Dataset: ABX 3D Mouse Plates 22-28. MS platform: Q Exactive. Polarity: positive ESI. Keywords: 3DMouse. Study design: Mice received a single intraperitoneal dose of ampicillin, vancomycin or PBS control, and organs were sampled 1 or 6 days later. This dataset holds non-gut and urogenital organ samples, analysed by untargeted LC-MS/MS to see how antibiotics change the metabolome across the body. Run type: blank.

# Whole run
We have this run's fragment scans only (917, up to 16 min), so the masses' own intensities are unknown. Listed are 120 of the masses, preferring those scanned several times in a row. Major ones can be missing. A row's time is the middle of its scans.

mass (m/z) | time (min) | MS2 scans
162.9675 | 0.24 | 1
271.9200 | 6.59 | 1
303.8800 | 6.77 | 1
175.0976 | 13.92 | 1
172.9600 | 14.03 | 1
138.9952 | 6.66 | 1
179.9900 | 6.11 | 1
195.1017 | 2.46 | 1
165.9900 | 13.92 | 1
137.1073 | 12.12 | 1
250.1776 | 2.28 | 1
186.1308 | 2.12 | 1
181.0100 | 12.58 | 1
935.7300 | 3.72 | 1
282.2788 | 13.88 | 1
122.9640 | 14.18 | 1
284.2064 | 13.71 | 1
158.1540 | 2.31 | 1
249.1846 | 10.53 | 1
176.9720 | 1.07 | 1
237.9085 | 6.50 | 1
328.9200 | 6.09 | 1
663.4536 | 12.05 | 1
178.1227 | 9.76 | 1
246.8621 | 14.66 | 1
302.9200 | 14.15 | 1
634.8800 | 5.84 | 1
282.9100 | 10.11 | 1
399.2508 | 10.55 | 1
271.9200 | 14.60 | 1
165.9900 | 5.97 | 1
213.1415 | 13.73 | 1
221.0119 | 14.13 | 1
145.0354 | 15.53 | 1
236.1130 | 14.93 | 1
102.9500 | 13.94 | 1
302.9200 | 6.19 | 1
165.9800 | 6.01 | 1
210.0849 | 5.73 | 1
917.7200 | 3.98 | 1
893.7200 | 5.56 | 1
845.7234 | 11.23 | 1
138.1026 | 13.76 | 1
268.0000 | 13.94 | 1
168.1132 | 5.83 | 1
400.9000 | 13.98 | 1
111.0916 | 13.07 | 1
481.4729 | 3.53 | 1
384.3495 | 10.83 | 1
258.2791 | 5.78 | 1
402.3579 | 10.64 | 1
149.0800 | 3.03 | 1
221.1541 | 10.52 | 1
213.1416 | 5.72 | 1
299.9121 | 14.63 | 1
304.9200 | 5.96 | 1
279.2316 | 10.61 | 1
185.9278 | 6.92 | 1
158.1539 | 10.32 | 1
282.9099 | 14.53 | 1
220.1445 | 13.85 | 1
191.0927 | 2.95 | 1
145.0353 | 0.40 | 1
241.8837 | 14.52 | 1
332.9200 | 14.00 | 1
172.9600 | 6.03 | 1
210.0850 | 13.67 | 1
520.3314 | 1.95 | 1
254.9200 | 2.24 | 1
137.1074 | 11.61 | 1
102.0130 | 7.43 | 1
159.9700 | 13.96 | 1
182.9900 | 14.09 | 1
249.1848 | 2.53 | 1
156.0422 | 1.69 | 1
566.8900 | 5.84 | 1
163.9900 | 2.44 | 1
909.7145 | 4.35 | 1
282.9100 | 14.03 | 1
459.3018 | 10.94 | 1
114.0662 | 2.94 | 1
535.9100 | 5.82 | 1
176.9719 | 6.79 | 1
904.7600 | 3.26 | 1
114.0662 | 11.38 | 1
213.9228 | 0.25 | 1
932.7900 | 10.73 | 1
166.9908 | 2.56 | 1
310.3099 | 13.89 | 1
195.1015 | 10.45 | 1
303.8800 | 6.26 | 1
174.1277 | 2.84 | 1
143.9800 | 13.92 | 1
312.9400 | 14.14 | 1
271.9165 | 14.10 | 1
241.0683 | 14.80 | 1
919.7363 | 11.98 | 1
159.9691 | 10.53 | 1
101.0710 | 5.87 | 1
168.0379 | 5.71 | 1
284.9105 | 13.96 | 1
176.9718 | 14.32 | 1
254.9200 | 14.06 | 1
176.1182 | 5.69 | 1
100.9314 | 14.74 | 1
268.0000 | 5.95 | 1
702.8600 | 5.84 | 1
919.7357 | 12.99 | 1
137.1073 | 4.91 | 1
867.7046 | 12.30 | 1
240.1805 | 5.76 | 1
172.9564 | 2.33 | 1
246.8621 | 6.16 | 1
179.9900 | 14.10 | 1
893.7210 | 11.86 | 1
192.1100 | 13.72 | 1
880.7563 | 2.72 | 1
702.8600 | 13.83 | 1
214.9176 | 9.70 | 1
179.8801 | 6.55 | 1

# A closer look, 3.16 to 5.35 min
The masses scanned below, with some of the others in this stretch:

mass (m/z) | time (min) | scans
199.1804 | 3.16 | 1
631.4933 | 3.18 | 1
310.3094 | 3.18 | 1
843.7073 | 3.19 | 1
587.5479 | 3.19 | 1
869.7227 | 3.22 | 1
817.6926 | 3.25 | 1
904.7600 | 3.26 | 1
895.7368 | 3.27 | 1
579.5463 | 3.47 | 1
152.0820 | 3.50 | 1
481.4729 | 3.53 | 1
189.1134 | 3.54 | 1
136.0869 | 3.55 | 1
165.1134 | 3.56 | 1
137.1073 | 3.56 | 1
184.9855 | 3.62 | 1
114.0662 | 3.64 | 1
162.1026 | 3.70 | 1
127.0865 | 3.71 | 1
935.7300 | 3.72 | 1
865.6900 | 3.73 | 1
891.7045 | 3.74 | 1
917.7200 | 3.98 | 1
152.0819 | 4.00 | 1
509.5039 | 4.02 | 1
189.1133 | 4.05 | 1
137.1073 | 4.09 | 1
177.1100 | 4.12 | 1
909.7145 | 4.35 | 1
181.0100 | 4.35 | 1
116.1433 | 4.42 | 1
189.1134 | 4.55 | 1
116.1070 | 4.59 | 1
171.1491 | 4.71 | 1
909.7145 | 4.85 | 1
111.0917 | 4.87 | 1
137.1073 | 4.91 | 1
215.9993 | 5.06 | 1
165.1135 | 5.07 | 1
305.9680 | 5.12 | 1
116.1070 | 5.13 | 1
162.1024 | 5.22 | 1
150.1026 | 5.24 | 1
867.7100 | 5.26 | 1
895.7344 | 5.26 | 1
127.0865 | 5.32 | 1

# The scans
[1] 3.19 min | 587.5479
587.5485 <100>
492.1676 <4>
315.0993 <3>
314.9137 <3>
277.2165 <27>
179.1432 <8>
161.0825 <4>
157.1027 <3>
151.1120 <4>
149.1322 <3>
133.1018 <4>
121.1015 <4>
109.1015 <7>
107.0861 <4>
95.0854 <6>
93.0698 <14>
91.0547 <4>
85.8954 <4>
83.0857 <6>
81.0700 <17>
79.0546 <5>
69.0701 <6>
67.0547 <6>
Tentatively N-[2-(hexadecanoylamino)ethyl]octadecanamide, CCCCCCCCCCCCCCCCCC(=O)NCCNC(=O)CCCCCCCCCCCCCCC or a related isomer (C36H72N2O2, [M+Na]+). This ion alone may not settle the call.
Peaks: 67.0547 C5H7+; 69.0701 C5H9+; 79.0546 C6H7+; 81.0700 C6H9+; 83.0857 C6H11+; 91.0547 C7H7+; 93.0698 C7H9+; 95.0854 C7H11+; 107.0861 C8H11+; 109.1015 C8H13+; 121.1015 C9H13+; 133.1018 C10H13+; 149.1322 C11H17+; 151.1120 C10H15O+; 179.1432 C12H19O+; 277.2165 C18H29O2+; 587.5485 precursor

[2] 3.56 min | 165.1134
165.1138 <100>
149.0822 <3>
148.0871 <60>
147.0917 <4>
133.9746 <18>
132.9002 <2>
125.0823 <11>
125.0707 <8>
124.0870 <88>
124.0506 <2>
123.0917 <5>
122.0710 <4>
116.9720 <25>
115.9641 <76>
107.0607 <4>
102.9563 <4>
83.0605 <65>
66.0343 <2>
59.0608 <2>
Best ion formula, uncertain: C8H13N4+.
Peaks: 83.0605 C4H7N2+ (C4H6N2 lost); 107.0607 C6H7N2+ (C2H6N2 lost); 122.0710 C6H8N3+ (C2H5N lost); 123.0917 C7H11N2+ (CH2N2 lost); 124.0870 C6H10N3+ (C2H3N lost); 125.0823 C5H9N4+ (C3H4 lost); 148.0871 C8H10N3+ (NH3 lost); 165.1138 precursor

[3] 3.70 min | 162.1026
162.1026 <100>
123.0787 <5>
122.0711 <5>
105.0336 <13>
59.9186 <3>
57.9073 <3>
Ion formula C9H12N3+; adduct and structure open. This scan alone may not settle the call.

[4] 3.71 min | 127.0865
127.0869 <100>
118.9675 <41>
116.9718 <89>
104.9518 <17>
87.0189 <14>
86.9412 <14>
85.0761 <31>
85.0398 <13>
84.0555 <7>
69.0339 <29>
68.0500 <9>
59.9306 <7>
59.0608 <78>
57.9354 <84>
C6H11N2O+; most likely C6H10N2O as [M+H]+. No structure assigned.

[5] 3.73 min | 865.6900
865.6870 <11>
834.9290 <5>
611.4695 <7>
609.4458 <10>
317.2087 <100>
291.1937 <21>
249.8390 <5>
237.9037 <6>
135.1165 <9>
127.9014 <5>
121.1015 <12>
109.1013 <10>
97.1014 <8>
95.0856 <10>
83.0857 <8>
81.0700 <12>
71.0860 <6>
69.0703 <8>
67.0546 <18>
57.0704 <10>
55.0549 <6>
Best ion formula, uncertain: C53H94NaO7+.
Peaks: 55.0549 C4H7+; 57.0704 C4H9+; 67.0546 C5H7+; 69.0703 C5H9+; 71.0860 C5H11+; 81.0700 C6H9+; 83.0857 C6H11+; 95.0856 C7H11+; 97.1014 C7H13+; 109.1013 C8H13+; 121.1015 C9H13+; 135.1165 C10H15+; 317.2087 C18H30NaO3+; 609.4458 C37H62NaO5+; 611.4695 C39H63O5+; 865.6870 precursor

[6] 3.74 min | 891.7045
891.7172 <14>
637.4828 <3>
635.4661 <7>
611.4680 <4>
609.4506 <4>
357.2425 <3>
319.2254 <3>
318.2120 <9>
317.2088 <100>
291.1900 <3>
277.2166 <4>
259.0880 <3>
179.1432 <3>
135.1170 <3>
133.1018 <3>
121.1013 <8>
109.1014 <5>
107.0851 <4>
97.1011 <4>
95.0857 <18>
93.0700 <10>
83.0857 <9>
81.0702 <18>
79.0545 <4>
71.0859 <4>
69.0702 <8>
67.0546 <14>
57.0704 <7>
Best ion formula, uncertain: C55H96NaO7+.
Peaks: 57.0704 C4H9+; 67.0546 C5H7+; 69.0702 C5H9+; 81.0702 C6H9+; 83.0857 C6H11+; 93.0700 C7H9+; 95.0857 C7H11+; 109.1014 C8H13+; 121.1013 C9H13+; 317.2088 C18H30NaO3+; 635.4661 C39H64NaO5+

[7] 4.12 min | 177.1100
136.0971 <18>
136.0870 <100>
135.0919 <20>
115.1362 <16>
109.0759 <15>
By mass alone: 136.0971 C5H14NO3+, 109.0759 C6H9N2+. Formula: undetermined. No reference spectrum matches.

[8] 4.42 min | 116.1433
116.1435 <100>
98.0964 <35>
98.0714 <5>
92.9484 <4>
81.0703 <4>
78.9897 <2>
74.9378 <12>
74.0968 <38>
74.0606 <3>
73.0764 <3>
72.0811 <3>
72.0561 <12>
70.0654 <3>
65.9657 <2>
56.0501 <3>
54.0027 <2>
C7H18N+; most likely C7H17N as [M+H]+. No structure assigned.

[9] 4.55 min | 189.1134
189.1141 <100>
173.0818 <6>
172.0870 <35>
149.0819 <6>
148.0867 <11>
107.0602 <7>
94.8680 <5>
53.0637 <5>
Ion formula C10H13N4+; adduct and structure open.
Peaks: 107.0602 C6H7N2+ (C4H6N2 lost); 148.0867 C8H10N3+ (C2H3N lost); 149.0819 C7H9N4+ (C3H4 lost); 172.0870 C10H10N3+ (NH3 lost); 173.0818 C9H9N4+ (CH4 lost); 189.1141 precursor

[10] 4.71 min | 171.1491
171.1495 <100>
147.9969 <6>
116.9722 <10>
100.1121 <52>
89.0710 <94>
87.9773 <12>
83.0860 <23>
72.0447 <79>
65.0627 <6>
C9H19N2O+; most likely C9H18N2O as [M+H]+. No structure assigned.
Peaks: 72.0447 C3H6NO+ (C6H13N lost); 83.0860 C6H11+ (C3H8N2O lost); 89.0710 C3H9N2O+ (C6H10 lost); 100.1121 C6H14N+ (C3H5NO lost); 171.1495 precursor

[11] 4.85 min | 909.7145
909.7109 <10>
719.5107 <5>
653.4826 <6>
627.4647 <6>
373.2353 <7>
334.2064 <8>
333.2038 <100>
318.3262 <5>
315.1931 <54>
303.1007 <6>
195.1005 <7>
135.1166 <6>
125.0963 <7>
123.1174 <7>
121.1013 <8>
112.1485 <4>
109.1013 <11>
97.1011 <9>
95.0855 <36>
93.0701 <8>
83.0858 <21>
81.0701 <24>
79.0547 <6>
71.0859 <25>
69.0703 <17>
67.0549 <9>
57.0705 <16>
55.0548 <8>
Best ion formula, uncertain: C55H98NaO8+.
Peaks: 55.0548 C4H7+; 57.0705 C4H9+; 67.0549 C5H7+; 69.0703 C5H9+; 71.0859 C5H11+; 79.0547 C6H7+; 81.0701 C6H9+; 83.0858 C6H11+; 93.0701 C7H9+; 95.0855 C7H11+; 97.1011 C7H13+; 109.1013 C8H13+; 121.1013 C9H13+; 123.1174 C9H15+; 125.0963 C8H13O+; 135.1166 C10H15+; 195.1005 C11H15O3+; 315.1931 C18H28NaO3+; 333.2038 C18H30NaO4+; 627.4647 C39H63O6+; 909.7109 precursor

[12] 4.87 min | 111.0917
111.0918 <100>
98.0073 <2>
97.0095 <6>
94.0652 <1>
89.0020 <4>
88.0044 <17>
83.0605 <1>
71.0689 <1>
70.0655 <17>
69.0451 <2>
Ion formula C6H11N2+; adduct and structure open.

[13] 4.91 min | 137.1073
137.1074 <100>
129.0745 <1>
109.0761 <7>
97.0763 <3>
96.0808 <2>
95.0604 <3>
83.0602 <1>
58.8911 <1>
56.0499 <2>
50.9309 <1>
Ion formula C8H13N2+; adduct and structure open.
Peaks: 56.0499 C3H6N+ (C5H7N lost); 83.0602 C4H7N2+ (C4H6 lost); 95.0604 C5H7N2+ (C3H6 lost); 96.0808 C6H10N+ (C2H3N lost); 97.0763 C5H9N2+ (C3H4 lost); 109.0761 C6H9N2+ (C2H4 lost); 137.1074 precursor
Candidates for C8H12N2 [M+H]+, with the chance of each: 2-ethyl-3,5-dimethylpyrazine, CCc1ncc(C)nc1C: 0.22; 2,3,5,6-Tetramethylpyrazine, Cc1nc(C)c(C)nc1C: 0.09; not listed: 0.69

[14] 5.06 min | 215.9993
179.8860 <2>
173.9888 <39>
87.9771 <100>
Likely inorganic or metal-containing ion.

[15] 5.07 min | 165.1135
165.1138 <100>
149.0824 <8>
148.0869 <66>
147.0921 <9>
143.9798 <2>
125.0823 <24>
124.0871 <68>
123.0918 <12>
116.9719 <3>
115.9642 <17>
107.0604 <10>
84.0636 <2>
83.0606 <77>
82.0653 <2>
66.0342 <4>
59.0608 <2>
Ion formula C8H13N4+; adduct and structure open.
Peaks: 66.0342 C4H4N+ (C4H9N3 lost); 83.0606 C4H7N2+ (C4H6N2 lost); 107.0604 C6H7N2+ (C2H6N2 lost); 123.0918 C7H11N2+ (CH2N2 lost); 124.0871 C6H10N3+ (C2H3N lost); 125.0823 C5H9N4+ (C3H4 lost); 148.0869 C8H10N3+ (NH3 lost); 149.0824 C7H9N4+ (CH4 lost); 165.1138 precursor

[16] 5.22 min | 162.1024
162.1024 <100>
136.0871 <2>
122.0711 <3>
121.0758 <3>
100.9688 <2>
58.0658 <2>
Ion formula C9H12N3+; adduct and structure open.
Peaks: 58.0658 C3H8N+; 121.0758 C7H9N2+ (C2H3N lost); 122.0711 C6H8N3+ (C3H4 lost); 136.0871 C7H10N3+ (C2H2 lost); 162.1024 precursor

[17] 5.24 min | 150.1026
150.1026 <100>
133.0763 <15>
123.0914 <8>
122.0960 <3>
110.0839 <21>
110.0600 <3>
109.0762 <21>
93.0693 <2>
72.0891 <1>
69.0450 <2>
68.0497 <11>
Ion formula C8H12N3+; adduct and structure open.
Peaks: 68.0497 C4H6N+ (C4H6N2 lost); 69.0450 C3H5N2+ (C5H7N lost); 93.0693 C7H9+ (CH3N3 lost); 109.0762 C6H9N2+ (C2H3N lost); 123.0914 C7H11N2+ (HCN lost); 133.0763 C8H9N2+ (NH3 lost); 150.1026 precursor

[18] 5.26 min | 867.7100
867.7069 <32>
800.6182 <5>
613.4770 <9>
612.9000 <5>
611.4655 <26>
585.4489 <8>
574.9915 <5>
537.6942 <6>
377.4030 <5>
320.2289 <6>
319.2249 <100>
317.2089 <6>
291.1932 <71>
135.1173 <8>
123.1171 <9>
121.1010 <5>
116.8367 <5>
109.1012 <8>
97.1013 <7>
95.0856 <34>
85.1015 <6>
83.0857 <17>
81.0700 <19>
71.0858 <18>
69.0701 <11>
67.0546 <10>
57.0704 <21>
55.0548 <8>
C53H96NaO7+; most likely C53H96O7 as [M+Na]+. No structure assigned.
Peaks: 55.0548 C4H7+; 57.0704 C4H9+; 67.0546 C5H7+; 69.0701 C5H9+; 71.0858 C5H11+; 81.0700 C6H9+; 83.0857 C6H11+; 85.1015 C6H13+; 95.0856 C7H11+; 97.1013 C7H13+; 109.1012 C8H13+; 121.1010 C9H13+; 123.1171 C9H15+; 135.1173 C10H15+; 291.1932 C16H28NaO3+; 317.2089 C18H30NaO3+; 611.4655 C37H64NaO5+; 613.4770 C37H66NaO5+; 867.7069 precursor

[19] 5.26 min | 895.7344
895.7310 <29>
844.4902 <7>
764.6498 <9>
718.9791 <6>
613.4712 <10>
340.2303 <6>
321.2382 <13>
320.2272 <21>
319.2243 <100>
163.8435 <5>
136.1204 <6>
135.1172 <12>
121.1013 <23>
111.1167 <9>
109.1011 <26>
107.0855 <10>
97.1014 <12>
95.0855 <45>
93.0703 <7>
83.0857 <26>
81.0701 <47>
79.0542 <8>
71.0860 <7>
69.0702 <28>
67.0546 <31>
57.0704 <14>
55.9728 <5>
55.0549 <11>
Best ion formula, uncertain: C55H100NaO7+.
Peaks: 55.0549 C4H7+; 57.0704 C4H9+; 67.0546 C5H7+; 69.0702 C5H9+; 71.0860 C5H11+; 79.0542 C6H7+; 81.0701 C6H9+; 83.0857 C6H11+; 93.0703 C7H9+; 95.0855 C7H11+; 97.1014 C7H13+; 107.0855 C8H11+; 109.1011 C8H13+; 111.1167 C8H15+; 121.1013 C9H13+; 135.1172 C10H15+; 319.2243 C18H32NaO3+; 321.2382 C18H34NaO3+; 895.7310 precursor

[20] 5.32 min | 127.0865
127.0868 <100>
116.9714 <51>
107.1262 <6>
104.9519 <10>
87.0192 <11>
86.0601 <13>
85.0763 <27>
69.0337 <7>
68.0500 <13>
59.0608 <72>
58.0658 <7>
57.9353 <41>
C6H11N2O+; most likely C6H10N2O as [M+H]+. No structure assigned.
Peaks: 58.0658 C3H8N+ (C3H3NO lost); 59.0608 C2H7N2+ (C4H4O lost); 68.0500 C4H6N+ (C2H5NO lost); 69.0337 C4H5O+ (C2H6N2 lost); 85.0763 C4H9N2+ (C2H2O lost); 86.0601 C4H8NO+ (C2H3N lost); 127.0868 precursor
Candidates for C6H10N2O [M+H]+, with the chance of each: 2,4-dimethyl-4,5-dihydro-1H-pyrimidin-6-one, CC1=NC(C)CC(=O)N1: 0.31; 2-methyl-1,4,5,6-tetrahydro-1,3-diazepin-7-one, CC1=NCCCC(=O)N1: 0.03; not listed: 0.66

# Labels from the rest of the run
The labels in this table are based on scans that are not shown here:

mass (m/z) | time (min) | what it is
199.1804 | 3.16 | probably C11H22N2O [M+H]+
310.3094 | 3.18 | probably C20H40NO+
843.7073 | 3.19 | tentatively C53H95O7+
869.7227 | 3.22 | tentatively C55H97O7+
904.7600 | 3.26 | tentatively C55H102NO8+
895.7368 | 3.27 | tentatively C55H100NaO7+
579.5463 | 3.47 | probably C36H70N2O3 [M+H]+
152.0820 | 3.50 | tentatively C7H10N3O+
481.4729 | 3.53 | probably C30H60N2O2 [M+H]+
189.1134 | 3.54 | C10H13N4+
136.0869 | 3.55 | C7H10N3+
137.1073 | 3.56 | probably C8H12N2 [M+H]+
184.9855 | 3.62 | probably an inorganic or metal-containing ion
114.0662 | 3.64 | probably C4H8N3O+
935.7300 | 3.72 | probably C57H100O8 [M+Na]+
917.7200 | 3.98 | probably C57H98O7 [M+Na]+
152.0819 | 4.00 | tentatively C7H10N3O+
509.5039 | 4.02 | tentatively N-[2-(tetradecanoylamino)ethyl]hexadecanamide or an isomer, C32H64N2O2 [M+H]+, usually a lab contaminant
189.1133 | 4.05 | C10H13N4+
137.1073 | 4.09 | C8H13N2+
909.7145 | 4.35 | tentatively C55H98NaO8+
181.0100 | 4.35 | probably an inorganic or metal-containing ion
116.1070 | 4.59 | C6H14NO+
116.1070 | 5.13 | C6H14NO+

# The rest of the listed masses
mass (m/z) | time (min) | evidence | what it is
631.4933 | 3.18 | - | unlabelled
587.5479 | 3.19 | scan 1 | tentatively N-[2-(hexadecanoylamino)ethyl]octadecanamide or an isomer, C36H72N2O2 [M+Na]+, usually a lab contaminant
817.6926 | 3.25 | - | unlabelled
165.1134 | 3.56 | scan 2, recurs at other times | tentatively C8H13N4+ (perhaps background, or a peak's tail)
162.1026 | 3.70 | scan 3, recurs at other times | probably C9H12N3+ (perhaps background, or a peak's tail)
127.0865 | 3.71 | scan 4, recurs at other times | probably C6H10N2O [M+H]+ (perhaps background, or a peak's tail)
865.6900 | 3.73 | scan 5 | tentatively C53H94NaO7+
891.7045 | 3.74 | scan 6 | tentatively C55H96NaO7+
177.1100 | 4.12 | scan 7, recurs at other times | unlabelled (perhaps background, or a peak's tail)
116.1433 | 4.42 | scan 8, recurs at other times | probably C7H17N [M+H]+ (perhaps background, or a peak's tail)
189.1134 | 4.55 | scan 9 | C10H13N4+
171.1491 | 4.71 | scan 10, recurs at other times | probably C9H18N2O [M+H]+ (perhaps background, or a peak's tail)
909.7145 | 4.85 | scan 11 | tentatively C55H98NaO8+
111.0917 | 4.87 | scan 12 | probably C6H11N2+
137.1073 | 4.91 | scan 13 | C8H13N2+
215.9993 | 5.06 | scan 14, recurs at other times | probably an inorganic or metal-containing ion (perhaps background, or a peak's tail)
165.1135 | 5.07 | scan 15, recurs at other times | C8H13N4+ (perhaps background, or a peak's tail)
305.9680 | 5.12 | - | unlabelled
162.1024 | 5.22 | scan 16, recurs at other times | C9H12N3+ (perhaps background, or a peak's tail)
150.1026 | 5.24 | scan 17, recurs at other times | C8H12N3+ (perhaps background, or a peak's tail)
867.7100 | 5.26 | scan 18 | probably C53H96O7 [M+Na]+
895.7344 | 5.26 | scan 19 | tentatively C55H100NaO7+
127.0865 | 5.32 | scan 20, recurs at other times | probably C6H10N2O [M+H]+ (perhaps background, or a peak's tail)